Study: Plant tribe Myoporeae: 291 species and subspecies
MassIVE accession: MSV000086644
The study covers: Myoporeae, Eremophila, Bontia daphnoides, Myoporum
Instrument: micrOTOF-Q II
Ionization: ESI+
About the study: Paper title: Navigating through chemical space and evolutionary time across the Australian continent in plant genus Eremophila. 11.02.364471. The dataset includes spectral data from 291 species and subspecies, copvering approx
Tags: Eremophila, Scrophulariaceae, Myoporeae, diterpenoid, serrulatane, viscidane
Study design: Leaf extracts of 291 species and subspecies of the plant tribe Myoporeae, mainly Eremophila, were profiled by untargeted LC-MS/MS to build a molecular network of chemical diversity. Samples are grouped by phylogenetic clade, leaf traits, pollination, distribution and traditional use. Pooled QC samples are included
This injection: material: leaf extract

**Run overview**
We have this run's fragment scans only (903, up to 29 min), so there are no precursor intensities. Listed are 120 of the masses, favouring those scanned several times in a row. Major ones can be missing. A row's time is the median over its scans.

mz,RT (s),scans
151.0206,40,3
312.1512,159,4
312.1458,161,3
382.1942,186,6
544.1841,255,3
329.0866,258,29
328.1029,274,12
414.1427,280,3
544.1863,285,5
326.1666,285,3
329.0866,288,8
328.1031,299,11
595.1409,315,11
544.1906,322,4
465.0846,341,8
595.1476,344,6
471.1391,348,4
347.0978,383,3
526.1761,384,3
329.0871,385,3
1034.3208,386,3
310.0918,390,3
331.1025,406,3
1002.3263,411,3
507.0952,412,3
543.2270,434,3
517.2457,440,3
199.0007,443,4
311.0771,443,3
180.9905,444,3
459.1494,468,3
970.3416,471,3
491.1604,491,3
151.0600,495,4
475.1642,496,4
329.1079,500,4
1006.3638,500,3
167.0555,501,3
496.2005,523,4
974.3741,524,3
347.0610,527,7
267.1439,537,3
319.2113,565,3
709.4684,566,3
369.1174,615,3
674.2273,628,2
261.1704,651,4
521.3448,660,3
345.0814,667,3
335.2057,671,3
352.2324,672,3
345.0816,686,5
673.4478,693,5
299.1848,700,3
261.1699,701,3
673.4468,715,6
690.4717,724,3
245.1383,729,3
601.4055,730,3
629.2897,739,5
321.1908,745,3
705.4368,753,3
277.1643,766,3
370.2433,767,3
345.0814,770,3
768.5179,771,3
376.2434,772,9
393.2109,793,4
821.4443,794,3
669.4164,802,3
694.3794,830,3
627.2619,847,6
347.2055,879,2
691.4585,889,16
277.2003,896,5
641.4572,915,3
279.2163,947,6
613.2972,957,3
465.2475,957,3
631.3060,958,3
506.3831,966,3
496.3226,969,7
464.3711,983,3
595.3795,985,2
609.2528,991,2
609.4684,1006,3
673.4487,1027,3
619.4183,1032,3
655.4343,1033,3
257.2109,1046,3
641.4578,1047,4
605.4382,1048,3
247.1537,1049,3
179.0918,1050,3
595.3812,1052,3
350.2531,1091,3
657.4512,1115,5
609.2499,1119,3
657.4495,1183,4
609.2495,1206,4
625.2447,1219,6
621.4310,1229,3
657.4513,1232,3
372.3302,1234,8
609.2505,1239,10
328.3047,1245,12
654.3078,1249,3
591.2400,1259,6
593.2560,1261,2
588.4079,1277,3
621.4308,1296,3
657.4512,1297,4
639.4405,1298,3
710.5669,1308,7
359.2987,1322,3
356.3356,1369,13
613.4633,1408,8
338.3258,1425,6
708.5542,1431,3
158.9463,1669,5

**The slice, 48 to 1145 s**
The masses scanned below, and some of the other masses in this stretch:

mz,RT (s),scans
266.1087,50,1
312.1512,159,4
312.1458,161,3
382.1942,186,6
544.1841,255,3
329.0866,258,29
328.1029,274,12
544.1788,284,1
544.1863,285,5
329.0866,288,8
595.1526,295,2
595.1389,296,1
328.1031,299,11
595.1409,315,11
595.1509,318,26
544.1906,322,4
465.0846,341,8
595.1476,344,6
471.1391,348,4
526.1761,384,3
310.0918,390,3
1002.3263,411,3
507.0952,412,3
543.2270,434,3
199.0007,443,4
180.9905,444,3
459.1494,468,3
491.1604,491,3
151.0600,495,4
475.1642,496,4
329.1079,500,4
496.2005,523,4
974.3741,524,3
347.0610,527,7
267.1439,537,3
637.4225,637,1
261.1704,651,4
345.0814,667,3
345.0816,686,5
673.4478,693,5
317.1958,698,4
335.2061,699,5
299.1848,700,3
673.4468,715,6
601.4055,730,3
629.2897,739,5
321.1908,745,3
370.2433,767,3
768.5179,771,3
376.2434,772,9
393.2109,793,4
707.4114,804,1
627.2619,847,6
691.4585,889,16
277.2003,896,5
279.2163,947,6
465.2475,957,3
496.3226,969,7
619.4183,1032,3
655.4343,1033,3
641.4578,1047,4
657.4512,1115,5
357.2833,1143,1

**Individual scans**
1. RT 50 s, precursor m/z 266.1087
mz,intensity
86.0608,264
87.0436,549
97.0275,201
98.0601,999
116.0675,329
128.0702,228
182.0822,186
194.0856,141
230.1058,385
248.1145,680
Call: [M+Na]+ of C10H17N3O4; a weak lead is Pro-Gln, NC(=O)CCC(NC(=O)C1CCCN1)C(=O)O or something close to it. (p = 0.68). Likely class: Carboxylic acids and derivatives.
Peaks: 182.0822 C9H12NO3+ loss of CH5N2NaO; 128.0702 C6H10NO2+; 98.0601 C5H8NO+; 87.0436 C4H7O2+; 86.0608 C4H8NO+

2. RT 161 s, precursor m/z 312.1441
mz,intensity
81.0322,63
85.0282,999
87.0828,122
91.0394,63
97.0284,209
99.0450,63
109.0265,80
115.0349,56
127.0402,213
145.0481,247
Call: Tentative composition C15H22NO6+. (p = 0.79).
Peaks: 145.0481 C6H9O4+; 127.0402 C6H7O3+; 109.0265 C6H5O2+; 99.0450 C5H7O2+; 97.0284 C5H5O2+; 91.0394 C3H7O3+; 85.0282 C4H5O2+; 81.0322 C5H5O+

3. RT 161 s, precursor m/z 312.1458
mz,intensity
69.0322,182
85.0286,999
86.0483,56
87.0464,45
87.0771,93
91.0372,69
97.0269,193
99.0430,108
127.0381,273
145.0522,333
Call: Tentative composition C15H22NO6+. This scan alone may not settle the call. (p = 0.77).
Peaks: 127.0381 C6H7O3+; 99.0430 C5H7O2+; 97.0269 C5H5O2+; 91.0372 C3H7O3+; 85.0286 C4H5O2+; 69.0322 C4H5O+

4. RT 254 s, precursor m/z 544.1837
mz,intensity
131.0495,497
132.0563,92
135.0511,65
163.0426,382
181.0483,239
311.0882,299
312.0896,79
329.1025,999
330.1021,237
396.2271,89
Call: Tentative composition C27H30NO11+. (p = 0.61).
Peaks: 330.1021 C10H20NO11+; 329.1025 C18H17O6+; 311.0882 C18H15O5+; 181.0483 C9H9O4+; 131.0495 C9H7O+

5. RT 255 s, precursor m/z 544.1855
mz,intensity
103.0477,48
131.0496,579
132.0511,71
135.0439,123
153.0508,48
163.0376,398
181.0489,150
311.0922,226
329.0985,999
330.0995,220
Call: Tentative composition C27H30NO11+. (p = 0.61).
Peaks: 329.0985 C18H17O6+; 311.0922 C18H15O5+; 181.0489 C9H9O4+; 163.0376 C9H7O3+; 135.0439 C8H7O2+; 131.0496 C9H7O+

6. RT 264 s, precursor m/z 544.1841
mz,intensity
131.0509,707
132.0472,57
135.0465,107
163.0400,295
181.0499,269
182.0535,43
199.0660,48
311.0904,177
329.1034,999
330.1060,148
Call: Tentative composition C27H30NO11+. (p = 0.61).
Peaks: 329.1034 C18H17O6+; 311.0904 C18H15O5+; 181.0499 C9H9O4+; 163.0400 C9H7O3+

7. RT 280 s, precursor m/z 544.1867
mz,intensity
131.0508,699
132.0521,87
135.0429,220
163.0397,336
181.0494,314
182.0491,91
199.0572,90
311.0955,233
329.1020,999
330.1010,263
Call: Tentative composition C27H30NO11+. (p = 0.61).
Peaks: 330.1010 C10H20NO11+; 329.1020 C18H17O6+; 311.0955 C11H19O10+; 181.0494 C9H9O4+; 163.0397 C9H7O3+; 135.0429 C8H7O2+; 131.0508 C9H7O+

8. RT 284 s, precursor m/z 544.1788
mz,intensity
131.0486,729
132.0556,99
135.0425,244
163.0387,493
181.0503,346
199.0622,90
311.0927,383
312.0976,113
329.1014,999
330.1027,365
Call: Tentative composition C27H30NO11+. (p = 0.61).
Peaks: 329.1014 C18H17O6+; 311.0927 C18H15O5+; 181.0503 C9H9O4+; 163.0387 C9H7O3+; 135.0425 C8H7O2+; 131.0486 C9H7O+

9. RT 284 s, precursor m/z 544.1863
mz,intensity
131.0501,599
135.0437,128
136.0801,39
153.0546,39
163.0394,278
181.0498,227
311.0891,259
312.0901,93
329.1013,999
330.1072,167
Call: Tentative composition C27H30NO11+. (p = 0.61).
Peaks: 329.1013 C18H17O6+; 311.0891 C18H15O5+; 181.0498 C9H9O4+; 163.0394 C9H7O3+; 135.0437 C8H7O2+; 131.0501 C9H7O+

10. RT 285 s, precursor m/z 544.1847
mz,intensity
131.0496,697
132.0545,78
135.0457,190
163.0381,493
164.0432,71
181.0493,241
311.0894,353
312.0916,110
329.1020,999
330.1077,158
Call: Tentative composition C27H30NO11+. (p = 0.61).
Peaks: 329.1020 C18H17O6+; 311.0894 C18H15O5+; 181.0493 C9H9O4+; 163.0381 C9H7O3+; 135.0457 C8H7O2+; 131.0496 C9H7O+

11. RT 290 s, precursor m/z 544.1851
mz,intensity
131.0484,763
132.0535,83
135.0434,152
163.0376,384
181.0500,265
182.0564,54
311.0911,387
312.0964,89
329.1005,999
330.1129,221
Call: Tentative composition C27H30NO11+. (p = 0.61).
Peaks: 330.1129 C21H16NO3+; 329.1005 C18H17O6+; 311.0911 C18H15O5+; 181.0500 C9H9O4+; 163.0376 C9H7O3+; 135.0434 C8H7O2+; 131.0484 C9H7O+

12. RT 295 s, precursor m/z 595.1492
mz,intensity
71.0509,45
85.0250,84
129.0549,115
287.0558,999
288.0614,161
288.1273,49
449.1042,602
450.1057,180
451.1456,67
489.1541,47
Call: Likely formula C30H26O13 ([M+H]+, ion C30H27O13+). (p = 0.73). Likely class: Flavonoids.
Structure candidates for C30H26O13 [M+H]+, most likely first: Tiliroside, O=C(C=Cc1ccc(O)cc1)OCC1OC(Oc2c(-c3ccc(O)cc3)oc3cc(O)cc(O)c3c2=O)C(O)C(O)C1O (10%); buddlenoid A, O=C(C=Cc1ccc(O)cc1)OCC1OC(Oc2cc(O)c3c(=O)c(O)c(-c4ccc(O)cc4)oc3c2)C(O)C(O)C1O (5%); O=C(C=Cc1ccc(O)cc1)OCC1OC(Oc2cc3c(O)cc(=O)cc-3oc2-c2ccc(O)c(O)c2)C(O)C(O)C1O (4%); 7-O-(4-Hydroxycinnamoyl) astragalin, O=C(C=Cc1ccc(O)cc1)Oc1cc(O)c2c(=O)c(OC3OC(CO)C(O)C(O)C3O)c(-c3ccc(O)cc3)oc2c1 (3%); something else (78%)
Peaks: 489.1541 C28H25O8+; 287.0558 C15H11O6+; 129.0549 C6H9O3+; 71.0509 C4H7O+

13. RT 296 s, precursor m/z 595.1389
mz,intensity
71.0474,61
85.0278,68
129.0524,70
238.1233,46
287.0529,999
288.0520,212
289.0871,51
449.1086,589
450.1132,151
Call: Likely formula C30H26O13 ([M+H]+, ion C30H27O13+). (p = 0.73). Likely class: Flavonoids.
Structure candidates for C30H26O13 [M+H]+, most likely first: Tiliroside, O=C(C=Cc1ccc(O)cc1)OCC1OC(Oc2c(-c3ccc(O)cc3)oc3cc(O)cc(O)c3c2=O)C(O)C(O)C1O (10%); buddlenoid A, O=C(C=Cc1ccc(O)cc1)OCC1OC(Oc2cc(O)c3c(=O)c(O)c(-c4ccc(O)cc4)oc3c2)C(O)C(O)C1O (5%); O=C(C=Cc1ccc(O)cc1)OCC1OC(Oc2cc3c(O)cc(=O)cc-3oc2-c2ccc(O)c(O)c2)C(O)C(O)C1O (4%); 7-O-(4-Hydroxycinnamoyl) astragalin, O=C(C=Cc1ccc(O)cc1)Oc1cc(O)c2c(=O)c(OC3OC(CO)C(O)C(O)C3O)c(-c3ccc(O)cc3)oc2c1 (3%); something else (78%)
Peaks: 449.1086 C21H21O11+; 289.0871 C19H13O3+; 287.0529 C15H11O6+; 85.0278 C4H5O2+; 71.0474 C4H7O+

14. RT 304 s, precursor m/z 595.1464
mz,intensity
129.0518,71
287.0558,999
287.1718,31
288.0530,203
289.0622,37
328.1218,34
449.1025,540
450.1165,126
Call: Likely formula C30H26O13 ([M+H]+, ion C30H27O13+). (p = 0.73).
Structure candidates for C30H26O13 [M+H]+, most likely first: Tiliroside, O=C(C=Cc1ccc(O)cc1)OCC1OC(Oc2c(-c3ccc(O)cc3)oc3cc(O)cc(O)c3c2=O)C(O)C(O)C1O (10%); buddlenoid A, O=C(C=Cc1ccc(O)cc1)OCC1OC(Oc2cc(O)c3c(=O)c(O)c(-c4ccc(O)cc4)oc3c2)C(O)C(O)C1O (5%); O=C(C=Cc1ccc(O)cc1)OCC1OC(Oc2cc3c(O)cc(=O)cc-3oc2-c2ccc(O)c(O)c2)C(O)C(O)C1O (4%); 7-O-(4-Hydroxycinnamoyl) astragalin, O=C(C=Cc1ccc(O)cc1)Oc1cc(O)c2c(=O)c(OC3OC(CO)C(O)C(O)C3O)c(-c3ccc(O)cc3)oc2c1 (3%); something else (78%)
Peaks: 287.0558 C15H11O6+

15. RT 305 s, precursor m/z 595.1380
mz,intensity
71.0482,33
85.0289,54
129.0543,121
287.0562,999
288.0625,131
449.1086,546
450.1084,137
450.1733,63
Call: Likely formula C30H26O13 ([M+H]+, ion C30H27O13+). (p = 0.72).
Structure candidates for C30H26O13 [M+H]+, most likely first: Tiliroside, O=C(C=Cc1ccc(O)cc1)OCC1OC(Oc2c(-c3ccc(O)cc3)oc3cc(O)cc(O)c3c2=O)C(O)C(O)C1O (10%); buddlenoid A, O=C(C=Cc1ccc(O)cc1)OCC1OC(Oc2cc(O)c3c(=O)c(O)c(-c4ccc(O)cc4)oc3c2)C(O)C(O)C1O (5%); O=C(C=Cc1ccc(O)cc1)OCC1OC(Oc2cc3c(O)cc(=O)cc-3oc2-c2ccc(O)c(O)c2)C(O)C(O)C1O (4%); 7-O-(4-Hydroxycinnamoyl) astragalin, O=C(C=Cc1ccc(O)cc1)Oc1cc(O)c2c(=O)c(OC3OC(CO)C(O)C(O)C3O)c(-c3ccc(O)cc3)oc2c1 (3%); something else (78%)
Peaks: 449.1086 C21H21O11+; 287.0562 C15H11O6+; 129.0543 C6H9O3+; 85.0289 C4H5O2+

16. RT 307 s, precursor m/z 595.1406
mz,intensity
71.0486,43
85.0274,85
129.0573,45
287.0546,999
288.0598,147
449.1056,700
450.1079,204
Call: Likely formula C30H26O13 ([M+H]+, ion C30H27O13+). (p = 0.73). Likely class: Flavonoids.
Structure candidates for C30H26O13 [M+H]+, most likely first: Tiliroside, O=C(C=Cc1ccc(O)cc1)OCC1OC(Oc2c(-c3ccc(O)cc3)oc3cc(O)cc(O)c3c2=O)C(O)C(O)C1O (10%); buddlenoid A, O=C(C=Cc1ccc(O)cc1)OCC1OC(Oc2cc(O)c3c(=O)c(O)c(-c4ccc(O)cc4)oc3c2)C(O)C(O)C1O (5%); O=C(C=Cc1ccc(O)cc1)OCC1OC(Oc2cc3c(O)cc(=O)cc-3oc2-c2ccc(O)c(O)c2)C(O)C(O)C1O (4%); 7-O-(4-Hydroxycinnamoyl) astragalin, O=C(C=Cc1ccc(O)cc1)Oc1cc(O)c2c(=O)c(OC3OC(CO)C(O)C(O)C3O)c(-c3ccc(O)cc3)oc2c1 (3%); something else (78%)
Peaks: 287.0546 C15H11O6+; 85.0274 C4H5O2+; 71.0486 C4H7O+

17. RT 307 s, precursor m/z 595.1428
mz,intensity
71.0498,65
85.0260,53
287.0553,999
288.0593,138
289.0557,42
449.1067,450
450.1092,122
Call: Likely formula C30H26O13 ([M+H]+, ion C30H27O13+). (p = 0.73). Likely class: Flavonoids.
Structure candidates for C30H26O13 [M+H]+, most likely first: Tiliroside, O=C(C=Cc1ccc(O)cc1)OCC1OC(Oc2c(-c3ccc(O)cc3)oc3cc(O)cc(O)c3c2=O)C(O)C(O)C1O (10%); buddlenoid A, O=C(C=Cc1ccc(O)cc1)OCC1OC(Oc2cc(O)c3c(=O)c(O)c(-c4ccc(O)cc4)oc3c2)C(O)C(O)C1O (5%); O=C(C=Cc1ccc(O)cc1)OCC1OC(Oc2cc3c(O)cc(=O)cc-3oc2-c2ccc(O)c(O)c2)C(O)C(O)C1O (4%); 7-O-(4-Hydroxycinnamoyl) astragalin, O=C(C=Cc1ccc(O)cc1)Oc1cc(O)c2c(=O)c(OC3OC(CO)C(O)C(O)C3O)c(-c3ccc(O)cc3)oc2c1 (3%); something else (78%)
Peaks: 289.0557 C11H13O9+; 287.0553 C15H11O6+; 71.0498 C4H7O+

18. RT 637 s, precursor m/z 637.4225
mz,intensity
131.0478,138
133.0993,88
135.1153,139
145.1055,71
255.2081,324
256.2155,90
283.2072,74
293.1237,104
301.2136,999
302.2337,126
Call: Tentative composition C36H61O9+. This scan alone may not settle the call. (p = 0.57).
Peaks: 301.2136 C20H29O2+; 293.1237 C12H21O8+; 283.2072 C20H27O+; 255.2081 C19H27+; 135.1153 C10H15+; 133.0993 C10H13+; 131.0478 C9H7O+

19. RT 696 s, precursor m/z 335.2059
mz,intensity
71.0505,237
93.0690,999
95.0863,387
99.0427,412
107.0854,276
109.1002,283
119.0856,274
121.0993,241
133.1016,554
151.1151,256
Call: Composition C16H31O7+; not identified further. This ion alone may not settle the call. (p = 0.93).
Peaks: 133.1016 C10H13+; 121.0993 C9H13+; 119.0856 C9H11+; 109.1002 C8H13+; 107.0854 C8H11+; 99.0427 C5H7O2+; 95.0863 C7H11+; 93.0690 C7H9+; 71.0505 C4H7O+

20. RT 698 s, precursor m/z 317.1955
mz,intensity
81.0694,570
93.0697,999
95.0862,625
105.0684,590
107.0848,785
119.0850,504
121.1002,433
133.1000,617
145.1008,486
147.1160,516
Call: Likely formula C16H28O6 ([M+H]+, ion C16H29O6+). (p = 0.94).
Peaks: 147.1160 C11H15+; 145.1008 C11H13+; 133.1000 C10H13+; 121.1002 C9H13+; 119.0850 C9H11+; 107.0848 C8H11+; 105.0684 C8H9+; 95.0862 C7H11+; 93.0697 C7H9+; 81.0694 C6H9+

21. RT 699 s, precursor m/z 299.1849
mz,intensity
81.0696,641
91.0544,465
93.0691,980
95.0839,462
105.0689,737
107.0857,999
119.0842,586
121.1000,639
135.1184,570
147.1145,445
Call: Composition C16H27O5+; not identified further. (p = 0.98).
Peaks: 135.1184 C10H15+; 121.1000 C9H13+; 119.0842 C9H11+; 107.0857 C8H11+; 105.0689 C8H9+; 95.0839 C7H11+; 93.0691 C7H9+; 91.0544 C7H7+; 81.0696 C6H9+

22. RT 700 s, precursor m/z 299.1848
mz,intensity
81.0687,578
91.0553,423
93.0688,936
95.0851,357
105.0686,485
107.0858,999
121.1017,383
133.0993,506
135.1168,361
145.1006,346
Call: Composition C16H27O5+; not identified further. (p = 0.98).
Peaks: 145.1006 C11H13+; 135.1168 C10H15+; 133.0993 C10H13+; 121.1017 C9H13+; 107.0858 C8H11+; 105.0686 C8H9+; 95.0851 C7H11+; 93.0688 C7H9+; 91.0553 C7H7+; 81.0687 C6H9+

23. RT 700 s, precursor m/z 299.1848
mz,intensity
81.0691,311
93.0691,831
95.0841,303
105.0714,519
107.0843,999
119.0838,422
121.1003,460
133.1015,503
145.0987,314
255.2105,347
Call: Composition C16H27O5+; not identified further. (p = 0.98).
Peaks: 133.1015 C10H13+; 121.1003 C9H13+; 119.0838 C9H11+; 107.0843 C8H11+; 105.0714 C8H9+; 95.0841 C7H11+; 93.0691 C7H9+; 81.0691 C6H9+

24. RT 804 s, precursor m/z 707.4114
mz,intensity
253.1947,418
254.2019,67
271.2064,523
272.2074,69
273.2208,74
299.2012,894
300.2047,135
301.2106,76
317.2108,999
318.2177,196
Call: Tentative composition C35H64O12P+. (p = 0.60).
Peaks: 317.2108 C20H29O3+; 273.2208 C19H29O+; 271.2064 C19H27O+

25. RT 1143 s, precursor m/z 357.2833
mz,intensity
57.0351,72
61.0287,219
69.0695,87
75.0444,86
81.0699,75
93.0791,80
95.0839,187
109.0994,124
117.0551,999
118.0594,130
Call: Tentative composition C18H37N4O3+. The call may need more than this one scan. (p = 0.53).
Peaks: 117.0551 C5H9O3+; 109.0994 C8H13+; 95.0839 C7H11+; 81.0699 C6H9+; 75.0444 C3H7O2+; 69.0695 C5H9+; 61.0287 C2H5O2+; 57.0351 C3H5O+

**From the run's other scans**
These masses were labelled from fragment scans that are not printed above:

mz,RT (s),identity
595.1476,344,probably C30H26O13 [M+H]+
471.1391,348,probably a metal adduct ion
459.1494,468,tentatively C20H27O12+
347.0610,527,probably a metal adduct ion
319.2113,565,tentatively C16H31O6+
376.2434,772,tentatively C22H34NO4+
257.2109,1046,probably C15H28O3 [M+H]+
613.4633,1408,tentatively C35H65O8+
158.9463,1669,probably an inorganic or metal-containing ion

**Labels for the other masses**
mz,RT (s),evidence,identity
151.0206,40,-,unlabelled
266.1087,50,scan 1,"tentatively Pro-Gln or an isomer, C10H17N3O4 [M+Na]+"
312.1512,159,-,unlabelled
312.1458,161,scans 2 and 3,tentatively C15H22NO6+
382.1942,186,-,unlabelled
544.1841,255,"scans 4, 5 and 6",tentatively C27H30NO11+
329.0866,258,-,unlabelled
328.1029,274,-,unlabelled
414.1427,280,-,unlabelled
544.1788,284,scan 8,tentatively C27H30NO11+
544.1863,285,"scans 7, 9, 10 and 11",tentatively C27H30NO11+
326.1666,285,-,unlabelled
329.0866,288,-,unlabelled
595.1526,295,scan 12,probably C30H26O13 [M+H]+
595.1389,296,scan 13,probably C30H26O13 [M+H]+
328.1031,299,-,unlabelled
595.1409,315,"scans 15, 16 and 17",probably C30H26O13 [M+H]+
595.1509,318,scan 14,probably C30H26O13 [M+H]+
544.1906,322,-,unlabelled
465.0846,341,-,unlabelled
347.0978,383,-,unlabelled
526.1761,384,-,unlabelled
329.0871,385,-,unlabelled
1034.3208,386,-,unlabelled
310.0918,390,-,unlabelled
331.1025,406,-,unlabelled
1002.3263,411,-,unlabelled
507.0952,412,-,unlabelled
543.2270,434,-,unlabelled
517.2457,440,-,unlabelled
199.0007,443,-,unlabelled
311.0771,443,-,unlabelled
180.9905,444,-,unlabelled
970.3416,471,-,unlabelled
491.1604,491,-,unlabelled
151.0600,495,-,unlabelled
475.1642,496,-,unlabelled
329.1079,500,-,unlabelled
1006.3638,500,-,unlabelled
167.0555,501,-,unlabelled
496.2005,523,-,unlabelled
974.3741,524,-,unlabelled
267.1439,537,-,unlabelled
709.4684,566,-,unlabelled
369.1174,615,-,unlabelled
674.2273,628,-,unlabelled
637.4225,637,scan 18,tentatively C36H61O9+
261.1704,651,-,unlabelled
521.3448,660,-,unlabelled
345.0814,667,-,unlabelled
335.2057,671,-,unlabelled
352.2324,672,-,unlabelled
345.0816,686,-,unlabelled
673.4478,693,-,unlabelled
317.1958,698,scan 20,probably C16H28O6 [M+H]+
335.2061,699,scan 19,probably C16H31O7+
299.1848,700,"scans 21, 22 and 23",C16H27O5+
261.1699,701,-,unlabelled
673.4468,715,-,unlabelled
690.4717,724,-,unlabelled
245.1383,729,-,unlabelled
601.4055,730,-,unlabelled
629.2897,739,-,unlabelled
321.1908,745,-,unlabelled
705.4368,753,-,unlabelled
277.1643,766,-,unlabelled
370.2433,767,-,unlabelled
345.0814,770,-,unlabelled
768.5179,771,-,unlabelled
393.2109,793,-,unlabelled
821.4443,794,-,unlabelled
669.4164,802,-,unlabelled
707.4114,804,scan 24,tentatively C35H64O12P+
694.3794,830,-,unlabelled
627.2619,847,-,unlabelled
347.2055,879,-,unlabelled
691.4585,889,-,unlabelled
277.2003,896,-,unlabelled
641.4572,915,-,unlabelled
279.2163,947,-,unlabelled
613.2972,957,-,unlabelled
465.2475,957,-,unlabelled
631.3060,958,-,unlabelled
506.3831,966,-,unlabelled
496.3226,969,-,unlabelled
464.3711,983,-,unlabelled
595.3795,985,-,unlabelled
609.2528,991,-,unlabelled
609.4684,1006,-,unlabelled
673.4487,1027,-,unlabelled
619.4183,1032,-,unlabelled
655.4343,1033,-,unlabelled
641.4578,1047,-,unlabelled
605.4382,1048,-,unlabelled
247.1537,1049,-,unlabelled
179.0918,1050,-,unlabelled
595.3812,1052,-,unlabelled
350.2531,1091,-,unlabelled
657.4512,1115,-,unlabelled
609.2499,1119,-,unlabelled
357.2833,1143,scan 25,tentatively C18H37N4O3+
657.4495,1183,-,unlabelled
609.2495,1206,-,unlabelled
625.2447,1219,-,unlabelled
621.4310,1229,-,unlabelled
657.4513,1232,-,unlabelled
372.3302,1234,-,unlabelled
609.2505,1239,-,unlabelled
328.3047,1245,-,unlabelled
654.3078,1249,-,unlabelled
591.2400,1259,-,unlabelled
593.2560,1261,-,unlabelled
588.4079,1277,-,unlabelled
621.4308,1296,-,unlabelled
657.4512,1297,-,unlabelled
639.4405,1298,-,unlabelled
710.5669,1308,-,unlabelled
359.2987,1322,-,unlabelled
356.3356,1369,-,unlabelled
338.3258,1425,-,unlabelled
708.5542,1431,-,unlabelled